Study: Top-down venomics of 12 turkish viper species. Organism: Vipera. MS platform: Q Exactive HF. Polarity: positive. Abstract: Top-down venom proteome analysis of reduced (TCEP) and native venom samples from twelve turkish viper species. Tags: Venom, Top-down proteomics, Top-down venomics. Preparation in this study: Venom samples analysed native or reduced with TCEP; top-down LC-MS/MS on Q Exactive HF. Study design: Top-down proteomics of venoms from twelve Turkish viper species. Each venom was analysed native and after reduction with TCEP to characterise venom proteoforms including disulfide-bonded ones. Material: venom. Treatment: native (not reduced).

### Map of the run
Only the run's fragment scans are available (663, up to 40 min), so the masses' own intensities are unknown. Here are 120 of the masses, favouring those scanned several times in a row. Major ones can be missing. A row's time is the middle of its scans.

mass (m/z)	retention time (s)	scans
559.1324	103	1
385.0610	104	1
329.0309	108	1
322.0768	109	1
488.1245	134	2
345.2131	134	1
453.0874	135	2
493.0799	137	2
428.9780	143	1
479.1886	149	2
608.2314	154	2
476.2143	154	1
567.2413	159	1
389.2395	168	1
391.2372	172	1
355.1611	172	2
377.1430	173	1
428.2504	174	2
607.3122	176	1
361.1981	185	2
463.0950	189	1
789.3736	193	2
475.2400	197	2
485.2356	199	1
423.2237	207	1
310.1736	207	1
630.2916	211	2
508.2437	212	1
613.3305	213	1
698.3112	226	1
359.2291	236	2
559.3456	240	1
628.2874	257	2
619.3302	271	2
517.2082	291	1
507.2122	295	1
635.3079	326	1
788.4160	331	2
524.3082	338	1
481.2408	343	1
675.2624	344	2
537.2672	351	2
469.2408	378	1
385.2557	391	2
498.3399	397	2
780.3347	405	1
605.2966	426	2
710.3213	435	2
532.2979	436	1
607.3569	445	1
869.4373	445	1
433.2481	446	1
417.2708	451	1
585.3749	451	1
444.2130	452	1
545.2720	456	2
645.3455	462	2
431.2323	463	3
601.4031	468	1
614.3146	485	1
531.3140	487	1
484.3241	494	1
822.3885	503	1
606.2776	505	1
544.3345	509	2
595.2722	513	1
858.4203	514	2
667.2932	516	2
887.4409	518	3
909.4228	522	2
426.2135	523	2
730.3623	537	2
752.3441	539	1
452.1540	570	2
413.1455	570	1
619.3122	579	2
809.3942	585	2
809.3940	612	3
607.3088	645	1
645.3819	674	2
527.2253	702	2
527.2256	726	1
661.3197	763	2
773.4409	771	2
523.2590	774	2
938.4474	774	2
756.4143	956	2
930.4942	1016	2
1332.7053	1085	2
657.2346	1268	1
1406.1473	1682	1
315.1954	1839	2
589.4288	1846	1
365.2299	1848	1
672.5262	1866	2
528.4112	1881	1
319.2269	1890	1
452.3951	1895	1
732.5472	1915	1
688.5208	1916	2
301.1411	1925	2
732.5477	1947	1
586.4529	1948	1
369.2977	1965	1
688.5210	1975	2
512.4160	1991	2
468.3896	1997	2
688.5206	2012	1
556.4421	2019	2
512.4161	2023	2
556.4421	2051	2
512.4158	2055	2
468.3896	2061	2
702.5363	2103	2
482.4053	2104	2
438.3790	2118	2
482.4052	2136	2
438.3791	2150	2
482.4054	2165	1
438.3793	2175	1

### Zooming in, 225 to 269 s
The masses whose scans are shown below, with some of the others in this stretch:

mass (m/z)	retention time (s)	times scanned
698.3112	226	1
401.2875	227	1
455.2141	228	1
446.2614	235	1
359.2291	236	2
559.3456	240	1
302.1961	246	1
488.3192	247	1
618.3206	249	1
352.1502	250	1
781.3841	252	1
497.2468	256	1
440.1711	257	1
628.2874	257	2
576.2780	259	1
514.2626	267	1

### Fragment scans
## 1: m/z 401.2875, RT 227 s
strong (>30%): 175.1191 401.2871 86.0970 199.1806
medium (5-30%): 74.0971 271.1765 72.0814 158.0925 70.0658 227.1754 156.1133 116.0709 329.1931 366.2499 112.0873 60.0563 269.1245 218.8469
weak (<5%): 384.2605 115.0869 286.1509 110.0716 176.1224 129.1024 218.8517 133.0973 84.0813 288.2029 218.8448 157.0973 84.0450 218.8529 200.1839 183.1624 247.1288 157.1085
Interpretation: isoleucylleucylarginine, CCC(C)C(N)C(=O)NC(CC(C)C)C(=O)NC(CCCN=C(N)N)C(=O)O or a close isomer (C18H36N6O4, [M+H]+). Confidence 0.94.
Peak assignments: 401.2871 precursor; 384.2605 C18H34N5O4+ (loss of NH3); 366.2499 C18H32N5O3+ (loss of H2O + NH3); 329.1931 C13H25N6O4+ (loss of C5H12); 271.1765 C12H23N4O3+; 227.1754 C12H23N2O2+; 199.1806 C11H23N2O+; 175.1191 C6H15N4O2+; 158.0925 C6H12N3O2+; 156.1133 C7H14N3O+; 116.0709 C5H10NO2+; 115.0869 C5H11N2O+; 112.0873 C5H10N3+; 86.0970 C5H12N+; 74.0971 C4H12N+; 72.0814 C4H10N+; 70.0658 C4H8N+

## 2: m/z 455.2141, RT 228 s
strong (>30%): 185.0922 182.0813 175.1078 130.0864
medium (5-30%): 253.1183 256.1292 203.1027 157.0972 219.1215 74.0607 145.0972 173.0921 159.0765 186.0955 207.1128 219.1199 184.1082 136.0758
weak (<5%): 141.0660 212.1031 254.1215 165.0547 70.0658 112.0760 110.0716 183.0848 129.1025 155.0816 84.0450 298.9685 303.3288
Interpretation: Tentative composition C20H31N4O8+. This spectrum alone may not be enough to confirm it. Confidence 0.56.
Chance of each structure for C20H32N4O9 [M+H-H2O]+: CC(C)C(NC(=O)C1CCCN1C(=O)C(CCC(=O)O)NC(=O)C(N)CCC(=O)O)C(=O)O (in silico), p=0.10; other, p=0.90
Peak assignments: 256.1292 C11H18N3O4+; 253.1183 C12H17N2O4+; 212.1031 C9H14N3O3+; 207.1128 C11H15N2O2+; 203.1027 C8H15N2O4+; 185.0922 C8H13N2O3+; 184.1082 C8H14N3O2+; 182.0813 C9H12NO3+; 175.1078 C7H15N2O3+; 173.0921 C7H13N2O3+; 159.0765 C6H11N2O3+; 157.0972 C7H13N2O2+; 145.0972 C6H13N2O2+; 141.0660 C6H9N2O2+; 136.0758 C8H10NO+; 130.0864 C6H12NO2+; 74.0607 C3H8NO+

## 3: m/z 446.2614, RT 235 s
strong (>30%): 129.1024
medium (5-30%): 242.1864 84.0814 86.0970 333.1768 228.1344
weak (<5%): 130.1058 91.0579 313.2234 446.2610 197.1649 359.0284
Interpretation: Tentative composition C19H36N5O7+. This spectrum alone may not be enough to confirm it. Confidence 0.61.
Peak assignments: 446.2610 precursor; 333.1768 C13H25N4O6+; 242.1864 C12H24N3O2+; 228.1344 C10H18N3O3+; 129.1024 C6H13N2O+; 86.0970 C5H12N+; 84.0814 C5H10N+

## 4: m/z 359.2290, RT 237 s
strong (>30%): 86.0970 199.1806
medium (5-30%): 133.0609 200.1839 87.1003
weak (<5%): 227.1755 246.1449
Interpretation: [M+H]+ of C16H30N4O5; a weak lead is Ile-Leu-Asn, CCC(C)C(N)C(=O)NC(CC(C)C)C(=O)NC(CC(N)=O)C(=O)O or something close to it. Confidence 0.51. Class: Polypeptides.
Chance of each structure for C16H30N4O5 [M+H]+: Ile-Leu-Asn, CCC(C)C(N)C(=O)NC(CC(C)C)C(=O)NC(CC(N)=O)C(=O)O, p=0.11; Leu-Leu-Asn, CC(C)CC(N)C(=O)NC(CC(C)C)C(=O)NC(CC(N)=O)C(=O)O, p=0.06; Leu-Ile-Asn, CCC(C)C(NC(=O)C(N)CC(C)C)C(=O)NC(CC(N)=O)C(=O)O, p=0.05; Ile-Ile-Asn, CCC(C)C(N)C(=O)NC(C(=O)NC(CC(N)=O)C(=O)O)C(C)CC, p=0.05; other, p=0.73
Peak assignments: 246.1449 C10H20N3O4+; 227.1755 C12H23N2O2+; 199.1806 C11H23N2O+; 133.0609 C4H9N2O3+; 86.0970 C5H12N+

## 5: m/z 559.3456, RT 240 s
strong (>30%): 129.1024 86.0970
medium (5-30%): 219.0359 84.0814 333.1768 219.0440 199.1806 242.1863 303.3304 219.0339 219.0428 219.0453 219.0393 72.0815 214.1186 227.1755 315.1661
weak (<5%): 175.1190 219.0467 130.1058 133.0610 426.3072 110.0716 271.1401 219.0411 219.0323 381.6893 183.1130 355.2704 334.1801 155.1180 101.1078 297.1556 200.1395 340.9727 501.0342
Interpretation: Fragments with one fitting formula: 129.1024 C6H13N2O+, 86.0970 C5H12N+, 84.0814 C5H10N+, 72.0815 C4H10N+. Often a marker: 86.0970 (leucine or isoleucine immonium), 84.0814 (lysine or pipecolate immonium); isomers are possible. No confident formula. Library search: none.

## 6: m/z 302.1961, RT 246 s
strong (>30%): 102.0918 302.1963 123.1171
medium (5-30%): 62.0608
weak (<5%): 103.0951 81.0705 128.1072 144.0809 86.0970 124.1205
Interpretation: [M+H]+ of C15H27NO5; best candidate, uncertain: CC1(C)CC(OC(=O)CCC(=O)O)CC(C)(C)N1CCO. Confidence 0.65.
Chance of each structure for C15H27NO5 [M+H]+: CC1(C)CC(OC(=O)CCC(=O)O)CC(C)(C)N1CCO, p=0.65; CC1(C)CC(O)CC(C)(C)N1CCOC(=O)CCC(=O)O, p=0.05; CCON1C(C)(C)CC(OC(=O)CCC(=O)O)CC1(C)C, p=0.04; CC(O)N1C(C)(C)CC(OC(=O)CCC(=O)O)CC1(C)C, p=0.03; other, p=0.23
Peak assignments: 302.1963 precursor; 123.1171 C9H15+; 102.0918 C5H12NO+; 81.0705 C6H9+; 62.0608 C2H8NO+

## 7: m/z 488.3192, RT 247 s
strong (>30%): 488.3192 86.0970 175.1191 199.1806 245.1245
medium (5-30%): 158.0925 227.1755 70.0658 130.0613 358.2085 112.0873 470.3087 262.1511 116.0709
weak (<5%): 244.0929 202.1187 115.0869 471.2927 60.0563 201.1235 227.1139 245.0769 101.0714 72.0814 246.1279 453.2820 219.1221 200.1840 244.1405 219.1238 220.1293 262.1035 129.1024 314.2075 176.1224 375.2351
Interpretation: Level 3: related to the [M+H]+ ion of leucylleucylarginine, CC(C)CC(N)C(=O)NC(CC(C)C)C(=O)NC(CCCN=C(N)N)C(=O)O, with +C3H5NO2 (+87.0320 Da). That gives C21H41N7O6 ([M+H]+). Treat the relationship as a lead only.
Peak assignments: 488.3192 precursor; 471.2927 C21H39N6O6+ (loss of NH3); 453.2820 C21H37N6O5+ (loss of H2O + NH3); 375.2351 C15H31N6O5+; 358.2085 C15H28N5O5+; 262.1511 C9H20N5O4+; 245.1245 C9H17N4O4+; 244.1405 C9H18N5O3+; 227.1755 C12H23N2O2+; 220.1293 C8H18N3O4+; 202.1187 C8H16N3O3+; 199.1806 C11H23N2O+; 175.1191 C6H15N4O2+; 158.0925 C6H12N3O2+; 129.1024 C6H13N2O+; 116.0709 C5H10NO2+; 115.0869 C5H11N2O+; 112.0873 C5H10N3+; 86.0970 C5H12N+; 72.0814 C4H10N+; 70.0658 C4H8N+

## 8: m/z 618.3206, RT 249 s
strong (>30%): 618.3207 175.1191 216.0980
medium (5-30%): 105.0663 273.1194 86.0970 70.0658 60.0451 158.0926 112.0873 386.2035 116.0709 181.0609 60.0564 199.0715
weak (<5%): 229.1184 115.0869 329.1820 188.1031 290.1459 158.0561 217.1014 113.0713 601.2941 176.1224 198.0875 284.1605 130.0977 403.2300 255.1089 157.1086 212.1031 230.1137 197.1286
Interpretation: Fragments with one fitting formula: 158.0926 C6H12N3O2+, 116.0709 C5H10NO2+, 115.0869 C5H11N2O+, 112.0873 C5H10N3+, 105.0663 C3H9N2O2+, 86.0970 C5H12N+, 70.0658 C4H8N+, 60.0451 C2H6NO+. Often a marker: 86.0970 (leucine or isoleucine immonium), 70.0658 (proline immonium); isomers are possible. No confident formula. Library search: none.

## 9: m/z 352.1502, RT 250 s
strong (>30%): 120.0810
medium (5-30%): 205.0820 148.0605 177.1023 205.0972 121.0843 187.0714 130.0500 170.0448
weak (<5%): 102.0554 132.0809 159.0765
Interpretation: Likely Phe-Gly-Glu, NC(Cc1ccccc1)C(=O)NCC(=O)NC(CCC(=O)O)C(=O)O or a close isomer (C16H21N3O6, [M+H]+). Confidence 0.74.
Peak assignments: 205.0972 C11H13N2O2+; 205.0820 C7H13N2O5+; 187.0714 C7H11N2O4+; 177.1023 C10H13N2O+; 170.0448 C7H8NO4+; 148.0605 C5H10NO4+; 130.0500 C5H8NO3+; 120.0810 C8H10N+; 102.0554 C4H8NO2+

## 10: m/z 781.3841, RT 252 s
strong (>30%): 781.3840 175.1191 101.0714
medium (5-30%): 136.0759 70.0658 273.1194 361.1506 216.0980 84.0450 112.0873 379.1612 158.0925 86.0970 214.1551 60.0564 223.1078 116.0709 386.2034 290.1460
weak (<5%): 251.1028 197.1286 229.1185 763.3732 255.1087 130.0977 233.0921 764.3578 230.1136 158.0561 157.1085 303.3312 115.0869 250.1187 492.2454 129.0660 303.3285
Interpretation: Fragments with one fitting formula: 158.0925 C6H12N3O2+, 136.0759 C8H10NO+, 116.0709 C5H10NO2+, 112.0873 C5H10N3+, 101.0714 C4H9N2O+, 86.0970 C5H12N+, 84.0450 C4H6NO+, 70.0658 C4H8N+. Often a marker: 136.0759 (tyrosine immonium), 70.0658 (proline immonium); isomers are possible. No confident formula. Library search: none.

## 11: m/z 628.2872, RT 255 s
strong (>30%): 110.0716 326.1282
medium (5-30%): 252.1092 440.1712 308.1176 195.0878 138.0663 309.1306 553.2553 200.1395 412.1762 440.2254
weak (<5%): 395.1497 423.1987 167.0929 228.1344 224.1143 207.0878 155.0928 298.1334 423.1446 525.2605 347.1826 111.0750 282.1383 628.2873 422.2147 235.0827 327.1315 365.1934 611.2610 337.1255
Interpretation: Tentative composition C25H42N9O8S+. Confidence 0.56.
Peak assignments: 628.2873 precursor; 553.2553 C23H37N8O6S+ (loss of C2H5NO2); 228.1344 C10H18N3O3+; 200.1395 C9H18N3O2+; 138.0663 C6H8N3O+; 110.0716 C5H8N3+

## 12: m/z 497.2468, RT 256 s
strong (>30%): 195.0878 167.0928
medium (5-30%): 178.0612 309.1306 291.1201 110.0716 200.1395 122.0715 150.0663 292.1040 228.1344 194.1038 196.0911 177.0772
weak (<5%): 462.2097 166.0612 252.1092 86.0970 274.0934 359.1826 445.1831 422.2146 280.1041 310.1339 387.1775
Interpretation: Likely formula C20H32N8O7 ([M+H]+, ion C20H33N8O7+). Confidence 0.99. Class: Polypeptides.
Peak assignments: 462.2097 C20H28N7O6+ (loss of H2O + NH3); 309.1306 C12H17N6O4+; 228.1344 C10H18N3O3+; 200.1395 C9H18N3O2+; 178.0612 C8H8N3O2+; 150.0663 C7H8N3O+; 122.0715 C6H8N3+; 110.0716 C5H8N3+

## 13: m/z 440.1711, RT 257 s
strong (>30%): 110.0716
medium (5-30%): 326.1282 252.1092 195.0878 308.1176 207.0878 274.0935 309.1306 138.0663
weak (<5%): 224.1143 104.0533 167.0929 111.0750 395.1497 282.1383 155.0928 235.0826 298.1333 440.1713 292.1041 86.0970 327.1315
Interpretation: Likely formula C17H25N7O5S ([M+H]+, ion C17H26N7O5S+). Confidence 0.79.
Peak assignments: 440.1713 precursor; 326.1282 C13H20N5O3S+; 309.1306 C12H17N6O4+; 308.1176 C13H18N5O2S+; 252.1092 C10H14N5O3+; 224.1143 C9H14N5O2+; 207.0878 C9H11N4O2+; 195.0878 C8H11N4O2+; 138.0663 C6H8N3O+; 110.0716 C5H8N3+; 104.0533 C4H10NS+

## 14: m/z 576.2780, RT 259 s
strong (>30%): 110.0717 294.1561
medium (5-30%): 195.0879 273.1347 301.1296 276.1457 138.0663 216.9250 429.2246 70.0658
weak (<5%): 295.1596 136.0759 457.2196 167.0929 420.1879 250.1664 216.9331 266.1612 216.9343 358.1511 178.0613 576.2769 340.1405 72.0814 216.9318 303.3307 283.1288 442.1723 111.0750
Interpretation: Likely formula C26H37N7O8 ([M+H]+, ion C26H38N7O8+). Confidence 1.00. Class: Polypeptides.
Chance of each structure for C26H37N7O8 [M+H]+: CC(C)C(N)C(=O)NCC(=O)NC(Cc1cnc[nH]1)C(=O)NC(Cc1ccc(O)cc1)C(=O)NC(C(=O)O)C(C)O (in silico), p=0.10; other, p=0.90
Peak assignments: 576.2769 precursor; 457.2196 C22H29N6O5+; 420.1879 C19H26N5O6+; 138.0663 C6H8N3O+; 136.0759 C8H10NO+; 110.0717 C5H8N3+; 70.0658 C4H8N+

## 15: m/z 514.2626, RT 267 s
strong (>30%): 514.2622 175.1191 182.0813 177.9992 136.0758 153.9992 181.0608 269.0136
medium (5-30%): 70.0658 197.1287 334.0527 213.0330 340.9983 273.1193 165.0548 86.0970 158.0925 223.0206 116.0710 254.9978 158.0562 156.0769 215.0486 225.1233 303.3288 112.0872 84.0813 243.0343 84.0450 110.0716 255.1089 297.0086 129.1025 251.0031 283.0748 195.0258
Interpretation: Fragments with one fitting formula: 158.0925 C6H12N3O2+, 156.0769 C6H10N3O2+, 136.0758 C8H10NO+, 129.1025 C6H13N2O+, 116.0710 C5H10NO2+, 112.0872 C5H10N3+, 110.0716 C5H8N3+, 86.0970 C5H12N+, 84.0813 C5H10N+, 84.0450 C4H6NO+, 70.0658 C4H8N+. Often a marker: 136.0758 (tyrosine immonium), 86.0970 (leucine or isoleucine immonium), 70.0658 (proline immonium); isomers are possible. No confident formula. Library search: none.

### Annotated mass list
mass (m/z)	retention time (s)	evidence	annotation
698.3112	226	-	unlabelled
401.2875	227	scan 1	isoleucylleucylarginine or an isomer, C18H36N6O4 [M+H]+
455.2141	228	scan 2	tentatively C20H31N4O8+
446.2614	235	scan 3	tentatively C19H36N5O7+
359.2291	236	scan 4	tentatively Ile-Leu-Asn or an isomer, C16H30N4O5 [M+H]+
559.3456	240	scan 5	unlabelled
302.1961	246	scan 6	tentatively CC1(C)CC(OC(=O)CCC(=O)O)CC(C)(C)N1CCO, C15H27NO5 [M+H]+, usually a lab contaminant
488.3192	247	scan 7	probably C21H41N7O6 [M+H]+
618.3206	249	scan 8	unlabelled
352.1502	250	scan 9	likely Phe-Gly-Glu or an isomer, C16H21N3O6 [M+H]+
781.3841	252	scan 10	unlabelled
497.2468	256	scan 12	probably C20H32N8O7 [M+H]+
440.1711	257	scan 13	probably C17H25N7O5S [M+H]+
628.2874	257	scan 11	tentatively C25H42N9O8S+
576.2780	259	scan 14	probably C26H37N7O8 [M+H]+
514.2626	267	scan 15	unlabelled